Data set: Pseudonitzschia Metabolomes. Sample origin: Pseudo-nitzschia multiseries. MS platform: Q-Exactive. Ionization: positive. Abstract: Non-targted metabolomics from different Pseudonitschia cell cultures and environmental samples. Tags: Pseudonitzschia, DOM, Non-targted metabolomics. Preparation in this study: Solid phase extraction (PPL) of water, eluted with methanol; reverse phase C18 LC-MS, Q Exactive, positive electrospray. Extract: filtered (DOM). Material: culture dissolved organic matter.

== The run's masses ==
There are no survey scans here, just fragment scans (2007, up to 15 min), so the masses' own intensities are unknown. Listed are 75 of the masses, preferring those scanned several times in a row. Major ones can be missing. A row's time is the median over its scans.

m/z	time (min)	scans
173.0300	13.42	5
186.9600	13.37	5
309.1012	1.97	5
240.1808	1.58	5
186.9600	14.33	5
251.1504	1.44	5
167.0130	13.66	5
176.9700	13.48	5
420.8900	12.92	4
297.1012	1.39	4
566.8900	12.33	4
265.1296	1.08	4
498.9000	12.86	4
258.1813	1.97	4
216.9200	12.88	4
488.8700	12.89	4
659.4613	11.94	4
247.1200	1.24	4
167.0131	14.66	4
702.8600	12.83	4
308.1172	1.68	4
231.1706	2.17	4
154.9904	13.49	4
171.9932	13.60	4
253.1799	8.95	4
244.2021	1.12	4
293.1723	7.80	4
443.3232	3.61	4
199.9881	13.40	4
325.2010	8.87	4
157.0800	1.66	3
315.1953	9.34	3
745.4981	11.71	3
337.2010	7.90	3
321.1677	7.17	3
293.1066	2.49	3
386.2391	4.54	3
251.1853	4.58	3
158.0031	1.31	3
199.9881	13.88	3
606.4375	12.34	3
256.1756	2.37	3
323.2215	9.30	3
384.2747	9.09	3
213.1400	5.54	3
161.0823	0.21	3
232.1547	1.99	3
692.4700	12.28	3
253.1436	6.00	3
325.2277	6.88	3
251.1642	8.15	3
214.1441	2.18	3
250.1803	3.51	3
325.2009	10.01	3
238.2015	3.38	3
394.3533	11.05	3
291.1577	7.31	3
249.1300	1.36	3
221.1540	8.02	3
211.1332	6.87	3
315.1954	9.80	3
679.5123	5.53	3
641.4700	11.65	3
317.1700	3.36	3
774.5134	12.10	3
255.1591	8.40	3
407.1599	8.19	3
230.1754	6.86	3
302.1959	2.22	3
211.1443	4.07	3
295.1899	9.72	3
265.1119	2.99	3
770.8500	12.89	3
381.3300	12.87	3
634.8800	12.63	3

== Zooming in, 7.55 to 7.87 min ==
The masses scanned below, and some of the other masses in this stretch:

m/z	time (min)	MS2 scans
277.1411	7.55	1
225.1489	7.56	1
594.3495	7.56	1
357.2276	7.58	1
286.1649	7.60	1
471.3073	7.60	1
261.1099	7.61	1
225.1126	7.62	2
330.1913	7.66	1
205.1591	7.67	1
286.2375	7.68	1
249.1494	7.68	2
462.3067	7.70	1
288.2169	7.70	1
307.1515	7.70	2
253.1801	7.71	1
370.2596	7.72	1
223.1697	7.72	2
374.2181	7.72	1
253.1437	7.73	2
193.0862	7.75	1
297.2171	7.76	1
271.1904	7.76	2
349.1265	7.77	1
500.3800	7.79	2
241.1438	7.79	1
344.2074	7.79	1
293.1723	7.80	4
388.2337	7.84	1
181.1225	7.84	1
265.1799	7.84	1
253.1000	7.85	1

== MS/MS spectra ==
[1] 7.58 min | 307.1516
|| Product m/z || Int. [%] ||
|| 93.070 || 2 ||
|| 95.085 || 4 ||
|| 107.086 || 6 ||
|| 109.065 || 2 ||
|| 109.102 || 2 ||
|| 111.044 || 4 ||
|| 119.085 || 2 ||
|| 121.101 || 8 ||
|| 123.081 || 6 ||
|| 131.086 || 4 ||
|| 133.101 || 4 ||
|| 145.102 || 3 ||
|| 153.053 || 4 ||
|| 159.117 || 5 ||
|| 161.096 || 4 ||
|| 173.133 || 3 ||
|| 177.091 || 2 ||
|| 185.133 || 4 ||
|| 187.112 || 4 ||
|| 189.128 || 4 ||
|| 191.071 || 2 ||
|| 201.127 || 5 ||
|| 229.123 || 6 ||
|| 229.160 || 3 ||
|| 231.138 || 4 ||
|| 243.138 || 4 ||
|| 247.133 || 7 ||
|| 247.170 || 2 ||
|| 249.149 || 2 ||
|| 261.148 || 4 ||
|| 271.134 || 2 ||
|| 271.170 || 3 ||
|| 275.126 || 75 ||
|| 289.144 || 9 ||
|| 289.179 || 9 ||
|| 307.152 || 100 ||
Likely formula C15H24O5 ([M+Na]+, ion C15H24NaO5+). A better scan would help confirm this.
Assigned peaks: 95.085 C7H11+; 107.086 C8H11+; 111.044 C6H7O2+; 121.101 C9H13+; 123.081 C8H11O+; 131.086 C10H11+; 133.101 C10H13+; 145.102 C11H13+; 159.117 C12H15+; 161.096 C11H13O+; 173.133 C13H17+; 185.133 C14H17+; 187.112 C13H15O+; 189.128 C13H17O+; 201.127 C14H17O+; 229.123 C15H17O2+; 231.138 C15H19O2+; 247.133 C15H19O3+; 275.126 C14H20NaO4+ (loss of CH4O); 307.152 C15H24NaO5+ precursor

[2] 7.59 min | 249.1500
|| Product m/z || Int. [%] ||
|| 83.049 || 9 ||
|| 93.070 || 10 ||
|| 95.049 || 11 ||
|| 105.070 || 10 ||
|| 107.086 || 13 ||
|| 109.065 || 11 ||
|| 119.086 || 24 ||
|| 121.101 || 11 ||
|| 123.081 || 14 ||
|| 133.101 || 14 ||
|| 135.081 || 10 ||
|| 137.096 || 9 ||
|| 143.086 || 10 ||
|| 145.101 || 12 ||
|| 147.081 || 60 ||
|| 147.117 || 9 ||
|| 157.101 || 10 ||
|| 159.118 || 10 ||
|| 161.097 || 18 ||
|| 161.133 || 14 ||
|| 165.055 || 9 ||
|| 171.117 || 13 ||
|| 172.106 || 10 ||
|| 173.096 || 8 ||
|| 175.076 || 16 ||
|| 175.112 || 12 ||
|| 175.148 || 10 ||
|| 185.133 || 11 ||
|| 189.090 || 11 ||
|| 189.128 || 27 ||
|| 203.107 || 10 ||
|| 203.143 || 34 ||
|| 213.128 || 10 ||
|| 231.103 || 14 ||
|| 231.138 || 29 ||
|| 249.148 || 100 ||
Likely formula C15H20O3 ([M+H]+, ion C15H21O3+).
Assigned peaks: 83.049 C5H7O+; 93.070 C7H9+; 95.049 C6H7O+; 105.070 C8H9+; 107.086 C8H11+; 109.065 C7H9O+; 119.086 C9H11+; 121.101 C9H13+; 123.081 C8H11O+; 133.101 C10H13+; 135.081 C9H11O+; 137.096 C9H13O+; 143.086 C11H11+; 145.101 C11H13+; 147.081 C10H11O+; 147.117 C11H15+; 157.101 C12H13+ (loss of C3H8O3); 159.118 C12H15+ (loss of C3H6O3); 161.097 C11H13O+ (loss of C4H8O2); 161.133 C12H17+ (loss of C3H4O3); 165.055 C9H9O3+ (loss of C6H12); 171.117 C13H15+ (loss of C2H6O3); 173.096 C12H13O+ (loss of C3H8O2); 175.076 C11H11O2+ (loss of C4H10O); 175.112 C12H15O+ (loss of C3H6O2); 175.148 C13H19+ (loss of C2H2O3); 185.133 C14H17+ (loss of CH2O2 + H2O); 189.090 C12H13O2+ (loss of C3H8O); 189.128 C13H17O+ (loss of C2H4O2); 203.107 C13H15O2+ (loss of C2H6O); 203.143 C14H19O+ (loss of CH2O2); 213.128 C15H17O+ (loss of 2 H2O); 231.138 C15H19O2+ (loss of H2O); 249.148 C15H21O3+ precursor

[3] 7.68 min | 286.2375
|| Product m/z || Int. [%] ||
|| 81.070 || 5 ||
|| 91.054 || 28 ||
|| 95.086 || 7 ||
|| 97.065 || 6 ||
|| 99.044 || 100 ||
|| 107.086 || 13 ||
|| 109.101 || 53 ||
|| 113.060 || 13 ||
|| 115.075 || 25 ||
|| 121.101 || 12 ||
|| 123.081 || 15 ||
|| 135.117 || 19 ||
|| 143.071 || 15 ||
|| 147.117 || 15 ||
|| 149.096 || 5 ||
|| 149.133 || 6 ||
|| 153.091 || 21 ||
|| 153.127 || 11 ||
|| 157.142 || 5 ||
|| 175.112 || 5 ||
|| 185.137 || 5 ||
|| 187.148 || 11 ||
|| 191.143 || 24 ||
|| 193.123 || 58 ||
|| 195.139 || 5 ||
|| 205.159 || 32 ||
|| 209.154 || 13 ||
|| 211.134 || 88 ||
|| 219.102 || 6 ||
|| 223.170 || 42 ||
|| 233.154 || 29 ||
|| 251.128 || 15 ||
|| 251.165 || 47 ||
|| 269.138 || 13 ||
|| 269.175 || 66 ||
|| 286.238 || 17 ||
Best ion formula, uncertain: C16H32NO3+. A better scan would help confirm this.
Assigned peaks: 81.070 C6H9+; 91.054 C7H7+; 95.086 C7H11+; 97.065 C6H9O+; 99.044 C5H7O2+; 107.086 C8H11+; 109.101 C8H13+; 113.060 C6H9O2+; 115.075 C6H11O2+; 121.101 C9H13+; 123.081 C8H11O+; 135.117 C10H15+; 143.071 C7H11O3+; 147.117 C11H15+; 149.096 C10H13O+; 149.133 C11H17+; 153.091 C9H13O2+; 153.127 C10H17O+; 187.148 C14H19+; 191.143 C13H19O+; 205.159 C14H21O+; 209.154 C13H21O2+; 223.170 C14H23O2+; 286.238 C16H32NO3+ precursor

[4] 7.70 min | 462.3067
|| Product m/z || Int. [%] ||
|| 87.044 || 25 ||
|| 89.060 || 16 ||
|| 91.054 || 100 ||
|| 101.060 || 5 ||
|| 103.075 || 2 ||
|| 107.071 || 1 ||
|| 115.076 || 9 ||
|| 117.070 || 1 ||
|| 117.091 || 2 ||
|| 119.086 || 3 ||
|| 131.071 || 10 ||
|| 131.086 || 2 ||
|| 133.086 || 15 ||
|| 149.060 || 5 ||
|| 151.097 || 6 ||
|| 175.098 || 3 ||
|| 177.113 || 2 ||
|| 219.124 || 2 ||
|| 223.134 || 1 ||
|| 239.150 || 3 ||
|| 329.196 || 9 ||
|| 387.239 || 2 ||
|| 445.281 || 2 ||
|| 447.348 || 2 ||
Likely formula C23H40O8 ([M+NH4]+, ion C23H44NO8+). Likely class: Benzene and substituted derivatives.
Assigned peaks: 87.044 C4H7O2+; 89.060 C4H9O2+; 91.054 C7H7+; 101.060 C5H9O2+; 115.076 C6H11O2+; 131.071 C6H11O3+; 133.086 C6H13O3+; 149.060 C9H9O2+; 151.097 C6H15O4+; 329.196 C17H29O6+

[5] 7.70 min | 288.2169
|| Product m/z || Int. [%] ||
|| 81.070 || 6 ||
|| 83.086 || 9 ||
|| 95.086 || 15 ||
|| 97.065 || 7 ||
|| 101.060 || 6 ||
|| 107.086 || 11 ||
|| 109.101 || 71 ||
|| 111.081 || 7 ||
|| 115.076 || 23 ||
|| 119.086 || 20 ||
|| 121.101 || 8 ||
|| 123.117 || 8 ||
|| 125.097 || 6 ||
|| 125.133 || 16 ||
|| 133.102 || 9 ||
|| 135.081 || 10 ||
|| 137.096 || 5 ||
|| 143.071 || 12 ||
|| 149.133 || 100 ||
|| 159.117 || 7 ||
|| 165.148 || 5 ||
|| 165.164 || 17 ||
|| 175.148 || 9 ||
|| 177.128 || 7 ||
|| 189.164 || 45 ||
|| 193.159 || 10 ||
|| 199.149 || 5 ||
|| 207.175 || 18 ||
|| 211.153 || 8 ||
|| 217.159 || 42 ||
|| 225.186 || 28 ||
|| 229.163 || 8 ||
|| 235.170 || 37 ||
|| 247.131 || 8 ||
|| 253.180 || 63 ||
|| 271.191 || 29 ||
Likely formula C15H26O4 ([M+NH4]+, ion C15H30NO4+).
Assigned peaks: 81.070 C6H9+; 83.086 C6H11+; 95.086 C7H11+; 97.065 C6H9O+; 101.060 C5H9O2+; 107.086 C8H11+; 109.101 C8H13+; 111.081 C7H11O+; 115.076 C6H11O2+; 119.086 C9H11+; 121.101 C9H13+; 123.117 C9H15+; 125.097 C8H13O+; 125.133 C9H17+; 133.102 C10H13+; 135.081 C9H11O+; 137.096 C9H13O+; 143.071 C7H11O3+; 149.133 C11H17+; 159.117 C12H15+; 165.164 C12H21+; 175.148 C13H19+; 177.128 C12H17O+; 189.164 C14H21+; 193.159 C13H21O+; 199.149 C15H19+; 207.175 C14H23O+; 217.159 C15H21O+; 225.186 C14H25O2+ (loss of CH5NO2); 235.170 C15H23O2+ (loss of 2 H2O + NH3); 253.180 C15H25O3+ (loss of H2O + NH3); 271.191 C15H27O4+ (loss of NH3)

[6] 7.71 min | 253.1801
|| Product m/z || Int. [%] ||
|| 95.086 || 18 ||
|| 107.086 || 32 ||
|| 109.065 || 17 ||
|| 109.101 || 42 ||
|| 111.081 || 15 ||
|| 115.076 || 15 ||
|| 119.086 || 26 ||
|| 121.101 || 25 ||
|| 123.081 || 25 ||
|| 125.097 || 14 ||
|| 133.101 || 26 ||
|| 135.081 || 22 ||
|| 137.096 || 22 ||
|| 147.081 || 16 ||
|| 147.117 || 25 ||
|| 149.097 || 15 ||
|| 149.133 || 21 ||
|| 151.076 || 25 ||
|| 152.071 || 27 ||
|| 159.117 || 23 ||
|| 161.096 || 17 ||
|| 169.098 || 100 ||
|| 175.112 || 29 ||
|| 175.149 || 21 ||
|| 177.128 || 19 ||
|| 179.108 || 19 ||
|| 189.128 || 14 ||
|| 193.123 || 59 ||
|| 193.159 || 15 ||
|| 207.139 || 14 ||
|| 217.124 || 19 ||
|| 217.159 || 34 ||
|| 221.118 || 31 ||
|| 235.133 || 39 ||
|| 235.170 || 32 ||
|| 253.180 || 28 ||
Comes out with scan 5, and together they fit one molecule, C15H26O4, as [M+NH4]+ there and [M+H-H2O]+ here. That would make the ion C15H25O3+.
Assigned peaks: 95.086 C7H11+; 107.086 C8H11+; 109.065 C7H9O+; 109.101 C8H13+; 111.081 C7H11O+; 115.076 C6H11O2+; 119.086 C9H11+; 121.101 C9H13+; 123.081 C8H11O+; 125.097 C8H13O+; 133.101 C10H13+; 135.081 C9H11O+; 137.096 C9H13O+; 147.117 C11H15+; 149.097 C10H13O+; 149.133 C11H17+; 151.076 C9H11O2+; 159.117 C12H15+; 175.112 C12H15O+; 175.149 C13H19+ (loss of C2H6O3); 177.128 C12H17O+ (loss of C3H8O2); 179.108 C11H15O2+ (loss of C4H10O); 189.128 C13H17O+; 193.123 C12H17O2+ (loss of C3H8O); 193.159 C13H21O+ (loss of C2H4O2); 207.139 C13H19O2+ (loss of C2H6O); 217.159 C15H21O+ (loss of 2 H2O); 235.170 C15H23O2+ (loss of H2O); 253.180 C15H25O3+ precursor

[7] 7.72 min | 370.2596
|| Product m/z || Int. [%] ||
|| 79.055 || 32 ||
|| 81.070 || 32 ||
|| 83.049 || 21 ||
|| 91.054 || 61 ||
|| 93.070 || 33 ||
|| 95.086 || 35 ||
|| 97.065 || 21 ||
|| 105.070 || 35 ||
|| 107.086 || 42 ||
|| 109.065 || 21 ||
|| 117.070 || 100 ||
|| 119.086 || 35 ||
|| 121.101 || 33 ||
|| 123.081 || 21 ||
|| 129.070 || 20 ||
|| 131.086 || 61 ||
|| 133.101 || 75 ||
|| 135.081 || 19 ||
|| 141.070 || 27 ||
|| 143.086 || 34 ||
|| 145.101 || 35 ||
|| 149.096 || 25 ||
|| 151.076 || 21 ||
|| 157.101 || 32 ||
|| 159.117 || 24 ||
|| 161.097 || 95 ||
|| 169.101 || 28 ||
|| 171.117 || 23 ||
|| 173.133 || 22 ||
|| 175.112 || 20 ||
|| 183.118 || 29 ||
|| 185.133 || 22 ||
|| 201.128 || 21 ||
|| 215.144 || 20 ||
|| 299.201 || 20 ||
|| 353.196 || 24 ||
The ion is C20H36NO5+.
Assigned peaks: 79.055 C6H7+; 81.070 C6H9+; 83.049 C5H7O+; 91.054 C7H7+; 93.070 C7H9+; 95.086 C7H11+; 97.065 C6H9O+; 105.070 C8H9+; 107.086 C8H11+; 109.065 C7H9O+; 117.070 C9H9+; 119.086 C9H11+; 121.101 C9H13+; 123.081 C8H11O+; 129.070 C10H9+; 131.086 C10H11+; 133.101 C10H13+; 135.081 C9H11O+; 141.070 C11H9+; 143.086 C11H11+; 145.101 C11H13+; 149.096 C10H13O+; 151.076 C9H11O2+; 157.101 C12H13+; 159.117 C12H15+; 161.097 C11H13O+; 169.101 C13H13+; 171.117 C13H15+; 173.133 C13H17+; 175.112 C12H15O+; 183.118 C14H15+; 185.133 C14H17+; 201.128 C14H17O+; 299.201 C20H27O2+

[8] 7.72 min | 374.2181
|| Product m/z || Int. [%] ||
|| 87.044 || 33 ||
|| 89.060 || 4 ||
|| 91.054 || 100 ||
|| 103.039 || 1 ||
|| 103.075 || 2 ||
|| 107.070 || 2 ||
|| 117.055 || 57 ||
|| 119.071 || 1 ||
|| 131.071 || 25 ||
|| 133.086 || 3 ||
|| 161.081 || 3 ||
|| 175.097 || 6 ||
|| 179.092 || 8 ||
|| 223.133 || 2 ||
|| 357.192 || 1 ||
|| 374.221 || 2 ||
Likely formula C18H28O7 ([M+NH4]+, ion C18H32NO7+).
Assigned peaks: 87.044 C4H7O2+; 91.054 C7H7+; 117.055 C5H9O3+; 131.071 C6H11O3+; 175.097 C8H15O4+; 179.092 C7H15O5+; 374.221 C18H32NO7+ precursor
Chance of each structure for C18H28O7 [M+NH4]+: COC(=O)COCCOCCOCCOCCOCc1ccccc1 0.08; O=C(CCOCCOCCOCCOCCO)OCc1ccccc1 0.08; O=C(O)CCOCCOCCOCCOCCOCc1ccccc1 0.08; other 0.76

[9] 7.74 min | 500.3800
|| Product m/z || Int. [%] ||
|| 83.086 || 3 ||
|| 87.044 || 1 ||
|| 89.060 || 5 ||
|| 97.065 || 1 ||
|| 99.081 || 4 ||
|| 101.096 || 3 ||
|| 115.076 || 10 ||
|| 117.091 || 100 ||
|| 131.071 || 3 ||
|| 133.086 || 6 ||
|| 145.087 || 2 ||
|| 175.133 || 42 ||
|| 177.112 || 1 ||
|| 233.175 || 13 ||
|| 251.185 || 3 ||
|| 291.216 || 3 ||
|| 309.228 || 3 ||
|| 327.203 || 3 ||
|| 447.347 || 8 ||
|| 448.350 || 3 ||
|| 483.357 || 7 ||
Likely PPG (8), CC(O)COC(C)COC(C)COC(C)COC(C)COC(C)COC(C)COC(C)CO (C24H50O9, [M+NH4]+). Likely class: Organooxygen compounds.
Assigned peaks: 89.060 C4H9O2+ (*COC(C)CO); 115.076 C6H11O2+; 117.091 C6H13O2+; 133.086 C6H13O3+; 175.133 C9H19O3+; 233.175 C12H25O4+
Chance of each structure for C24H50O9 [M+NH4]+: PPG (8), CC(O)COC(C)COC(C)COC(C)COC(C)COC(C)COC(C)COC(C)CO 0.76; OCCCOCCCOCCCOCCCOCCCOCCCOCCCOCCCO 0.05; CC(O)COC(C)COC(C)COC(C)COCC(C)OCC(C)OCC(C)OCC(C)O 0.04; other 0.15

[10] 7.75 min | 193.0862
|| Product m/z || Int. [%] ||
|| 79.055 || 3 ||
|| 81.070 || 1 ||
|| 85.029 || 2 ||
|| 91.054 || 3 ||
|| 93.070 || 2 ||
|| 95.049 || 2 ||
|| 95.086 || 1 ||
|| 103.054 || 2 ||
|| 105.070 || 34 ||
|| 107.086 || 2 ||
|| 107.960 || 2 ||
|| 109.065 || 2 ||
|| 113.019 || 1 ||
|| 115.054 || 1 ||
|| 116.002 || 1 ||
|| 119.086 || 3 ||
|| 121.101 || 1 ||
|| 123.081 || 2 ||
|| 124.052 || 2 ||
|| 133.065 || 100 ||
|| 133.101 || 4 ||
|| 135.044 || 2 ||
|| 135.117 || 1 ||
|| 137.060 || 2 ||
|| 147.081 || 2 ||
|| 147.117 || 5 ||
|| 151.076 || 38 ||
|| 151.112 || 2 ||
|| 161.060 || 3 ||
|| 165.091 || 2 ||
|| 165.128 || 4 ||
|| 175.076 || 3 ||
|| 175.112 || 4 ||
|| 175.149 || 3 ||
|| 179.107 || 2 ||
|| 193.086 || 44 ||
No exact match. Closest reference: 5-phenylvaleric acid, O=C(O)CCCCc1ccccc1 ([M+H]+ 179.1067), shifted by +13.9793 (+O -H2). Formula C11H12O3, [M+H]+. Probably CH2 oxidized to a carbonyl; the site is not known. The link is tentative.
Assigned peaks: 79.055 C6H7+; 81.070 C6H9+; 91.054 C7H7+; 93.070 C7H9+; 95.049 C6H7O+ (loss of C5H6O2); 95.086 C7H11+ (loss of C4H2O3); 103.054 C8H7+ (loss of C3H6O3); 105.070 C8H9+ (loss of C3H4O3); 109.065 C7H9O+ (loss of C4H4O2); 119.086 C9H11+ (loss of C2H2O3); 121.101 C9H13+ (loss of C2O3); 123.081 C8H11O+ (loss of C3H2O2); 133.065 C9H9O+ (loss of C2H4O2); 135.044 C8H7O2+ (loss of C3H6O); 137.060 C8H9O2+ (loss of C3H4O); 147.081 C10H11O+ (loss of CH2O2); 151.076 C9H11O2+ (loss of C2H2O); 161.060 C10H9O2+ (loss of CH4O); 165.091 C10H13O2+ (loss of CO); 175.076 C11H11O2+ (loss of H2O); 193.086 C11H13O3+ precursor

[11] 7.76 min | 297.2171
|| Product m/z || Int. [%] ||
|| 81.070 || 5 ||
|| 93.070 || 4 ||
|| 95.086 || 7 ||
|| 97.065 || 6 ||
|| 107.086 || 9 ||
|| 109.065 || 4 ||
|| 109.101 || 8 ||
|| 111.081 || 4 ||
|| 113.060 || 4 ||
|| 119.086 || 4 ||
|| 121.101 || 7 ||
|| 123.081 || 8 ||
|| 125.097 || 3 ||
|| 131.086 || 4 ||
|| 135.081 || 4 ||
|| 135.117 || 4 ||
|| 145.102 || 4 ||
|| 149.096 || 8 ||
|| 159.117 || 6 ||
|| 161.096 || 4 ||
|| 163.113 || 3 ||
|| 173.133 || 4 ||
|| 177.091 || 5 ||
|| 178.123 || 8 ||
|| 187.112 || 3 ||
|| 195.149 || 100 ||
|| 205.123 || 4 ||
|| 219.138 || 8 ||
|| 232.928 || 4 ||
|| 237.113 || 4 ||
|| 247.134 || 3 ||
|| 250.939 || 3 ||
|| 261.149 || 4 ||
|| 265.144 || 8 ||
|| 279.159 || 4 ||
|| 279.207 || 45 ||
Best ion formula, uncertain: C16H29N2O3+.
Assigned peaks: 81.070 C6H9+; 95.086 C7H11+; 97.065 C6H9O+; 107.086 C8H11+; 109.065 C7H9O+; 109.101 C8H13+; 111.081 C7H11O+; 121.101 C9H13+; 123.081 C8H11O+; 131.086 C10H11+; 145.102 C11H13+; 149.096 C10H13O+; 159.117 C12H15+; 173.133 C13H17+; 178.123 C11H16NO+; 195.149 C11H19N2O+; 205.123 C13H17O2+; 219.138 C14H19O2+; 279.207 C16H27N2O2+ (loss of H2O)

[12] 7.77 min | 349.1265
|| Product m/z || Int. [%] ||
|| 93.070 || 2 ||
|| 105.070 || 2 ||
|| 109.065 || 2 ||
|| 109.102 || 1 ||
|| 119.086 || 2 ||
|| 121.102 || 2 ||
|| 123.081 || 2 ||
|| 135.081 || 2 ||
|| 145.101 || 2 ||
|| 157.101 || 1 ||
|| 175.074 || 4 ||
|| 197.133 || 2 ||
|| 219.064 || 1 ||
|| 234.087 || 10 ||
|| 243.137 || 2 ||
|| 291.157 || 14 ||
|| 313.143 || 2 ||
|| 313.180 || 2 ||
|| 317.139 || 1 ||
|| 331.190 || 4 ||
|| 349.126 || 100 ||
Best ion formula, uncertain: C16H22NaO7+. A better scan would help confirm this.
Assigned peaks: 93.070 C7H9+; 105.070 C8H9+; 109.065 C7H9O+; 109.102 C8H13+; 119.086 C9H11+; 121.102 C9H13+; 123.081 C8H11O+; 135.081 C9H11O+; 145.101 C11H13+; 157.101 C12H13+; 175.074 C9H12NaO2+; 197.133 C15H17+; 234.087 C11H15NaO4+•; 349.126 C16H22NaO7+ precursor

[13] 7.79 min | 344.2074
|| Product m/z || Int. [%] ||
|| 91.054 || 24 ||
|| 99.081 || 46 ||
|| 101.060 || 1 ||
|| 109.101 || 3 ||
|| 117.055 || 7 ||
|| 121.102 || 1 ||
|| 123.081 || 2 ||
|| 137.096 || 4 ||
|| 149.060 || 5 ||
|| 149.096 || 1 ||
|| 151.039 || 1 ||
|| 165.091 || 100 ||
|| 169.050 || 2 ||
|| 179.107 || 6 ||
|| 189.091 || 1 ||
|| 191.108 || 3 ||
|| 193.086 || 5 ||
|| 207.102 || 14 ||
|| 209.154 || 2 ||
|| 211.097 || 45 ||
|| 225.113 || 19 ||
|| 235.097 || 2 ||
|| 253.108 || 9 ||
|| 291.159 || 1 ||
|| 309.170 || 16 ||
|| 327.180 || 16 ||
Likely formula C17H26O6 ([M+NH4]+, ion C17H30NO6+).
Assigned peaks: 91.054 C7H7+; 99.081 C6H11O+; 117.055 C5H9O3+; 149.060 C9H9O2+; 165.091 C10H13O2+; 179.107 C11H15O2+; 211.097 C11H15O4+; 225.113 C12H17O4+; 309.170 C17H25O5+ (loss of H2O + NH3); 327.180 C17H27O6+ (loss of NH3)

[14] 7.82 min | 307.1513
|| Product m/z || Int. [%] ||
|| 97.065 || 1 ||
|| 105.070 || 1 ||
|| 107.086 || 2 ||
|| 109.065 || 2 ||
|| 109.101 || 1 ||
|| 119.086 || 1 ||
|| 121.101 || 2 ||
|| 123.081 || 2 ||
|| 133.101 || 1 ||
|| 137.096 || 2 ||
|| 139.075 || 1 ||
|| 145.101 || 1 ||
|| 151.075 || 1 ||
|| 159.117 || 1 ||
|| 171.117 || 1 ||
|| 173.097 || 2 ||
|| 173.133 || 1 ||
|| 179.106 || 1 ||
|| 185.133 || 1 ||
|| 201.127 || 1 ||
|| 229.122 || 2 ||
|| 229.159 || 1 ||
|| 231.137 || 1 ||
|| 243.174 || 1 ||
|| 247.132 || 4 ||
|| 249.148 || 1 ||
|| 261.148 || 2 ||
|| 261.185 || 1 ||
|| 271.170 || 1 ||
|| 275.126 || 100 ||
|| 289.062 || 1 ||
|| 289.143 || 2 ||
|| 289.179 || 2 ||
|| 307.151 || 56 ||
Best ion formula, uncertain: C15H24NaO5+. A better scan would help confirm this.
Assigned peaks: 247.132 C13H20NaO3+ (loss of C2H4O2); 275.126 C14H20NaO4+ (loss of CH4O); 307.151 C15H24NaO5+ precursor
Chance of each structure for C15H24O5 [M+Na]+: Dihydroartemisinin, CC1CCC2C(C)C(O)OC3OC4(C)CCC1C32OO4 0.24; CC1CCC2C(C)C(O)OC3OCC4(C)CC1C32OO4 0.11; CC(C=O)C1CCC(C)C2CCC3(C)OOC12C(O)O3 0.08; CC1C(O)OC2OC3(C)CCC4(C)CCCC1C24OO3 0.03; other 0.54

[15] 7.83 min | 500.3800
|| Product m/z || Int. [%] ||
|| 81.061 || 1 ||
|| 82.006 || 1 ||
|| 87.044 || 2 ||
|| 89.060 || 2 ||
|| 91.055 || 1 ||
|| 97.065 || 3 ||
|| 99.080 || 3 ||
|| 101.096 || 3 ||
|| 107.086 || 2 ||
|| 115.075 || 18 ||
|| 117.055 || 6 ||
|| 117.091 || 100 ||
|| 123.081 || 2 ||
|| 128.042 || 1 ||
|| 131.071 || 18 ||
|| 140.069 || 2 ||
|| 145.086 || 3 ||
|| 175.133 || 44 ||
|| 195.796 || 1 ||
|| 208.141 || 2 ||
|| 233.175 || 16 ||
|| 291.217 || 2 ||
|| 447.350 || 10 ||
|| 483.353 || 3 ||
Likely PPG (8), CC(O)COC(C)COC(C)COC(C)COC(C)COC(C)COC(C)COC(C)CO (C24H50O9, [M+NH4]+). Likely class: Organooxygen compounds.
Assigned peaks: 115.075 C6H11O2+; 117.055 C5H9O3+; 117.091 C6H13O2+; 131.071 C6H11O3+; 175.133 C9H19O3+; 233.175 C12H25O4+
Chance of each structure for C24H50O9 [M+NH4]+: PPG (8), CC(O)COC(C)COC(C)COC(C)COC(C)COC(C)COC(C)COC(C)CO 0.75; OCCCOCCCOCCCOCCCOCCCOCCCOCCCOCCCO 0.05; CC(O)COC(C)COC(C)COC(C)COCC(C)OCC(C)OCC(C)OCC(C)O 0.04; other 0.16

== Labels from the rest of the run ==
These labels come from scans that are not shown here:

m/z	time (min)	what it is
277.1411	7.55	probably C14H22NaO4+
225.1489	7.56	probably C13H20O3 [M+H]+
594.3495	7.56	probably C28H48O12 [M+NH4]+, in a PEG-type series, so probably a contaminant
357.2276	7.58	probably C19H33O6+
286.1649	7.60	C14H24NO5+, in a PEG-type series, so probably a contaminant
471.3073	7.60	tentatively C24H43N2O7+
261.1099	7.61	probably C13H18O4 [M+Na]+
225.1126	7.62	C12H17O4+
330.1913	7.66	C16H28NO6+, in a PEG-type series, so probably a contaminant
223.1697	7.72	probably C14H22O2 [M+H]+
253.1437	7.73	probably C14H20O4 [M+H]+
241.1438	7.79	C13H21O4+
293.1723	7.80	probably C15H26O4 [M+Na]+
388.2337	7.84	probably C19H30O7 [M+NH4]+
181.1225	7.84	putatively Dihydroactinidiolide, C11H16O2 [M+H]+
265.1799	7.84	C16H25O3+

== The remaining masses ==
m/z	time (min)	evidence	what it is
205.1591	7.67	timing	probably [M+H-H2O]+ of the molecule that gives 223.1697 (C14H22O2)
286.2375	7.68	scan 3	tentatively C16H32NO3+
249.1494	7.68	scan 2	probably C15H20O3 [M+H]+
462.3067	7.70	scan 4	probably C23H40O8 [M+NH4]+
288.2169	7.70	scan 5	probably C15H26O4 [M+NH4]+
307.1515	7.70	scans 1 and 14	probably C15H24O5 [M+Na]+
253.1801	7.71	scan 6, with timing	probably [M+H-H2O]+ of the molecule that gives 288.2169 (C15H26O4)
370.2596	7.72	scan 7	C20H36NO5+
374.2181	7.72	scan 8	probably C18H28O7 [M+NH4]+, in a PEG-type series, so probably a contaminant
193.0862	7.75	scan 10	probably C11H12O3 [M+H]+
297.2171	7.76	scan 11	tentatively C16H29N2O3+
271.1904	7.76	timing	probably [M+H]+ of the molecule that gives 288.2169 (C15H26O4)
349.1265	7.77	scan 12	tentatively C16H22NaO7+
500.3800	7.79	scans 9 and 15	likely PPG (8), C24H50O9 [M+NH4]+, usually a lab contaminant
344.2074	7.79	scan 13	probably C17H26O6 [M+NH4]+
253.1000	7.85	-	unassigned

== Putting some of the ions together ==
- At 7.70 min, 3 masses probably come from one molecule, C15H26O4: 288.2169 [M+NH4]+, 271.1904 [M+H]+ and 253.1801 [M+H-H2O]+.
- At 7.72 min, 2 masses probably come from one molecule, C14H22O2: 223.1697 [M+H]+ and 205.1591 [M+H-H2O]+.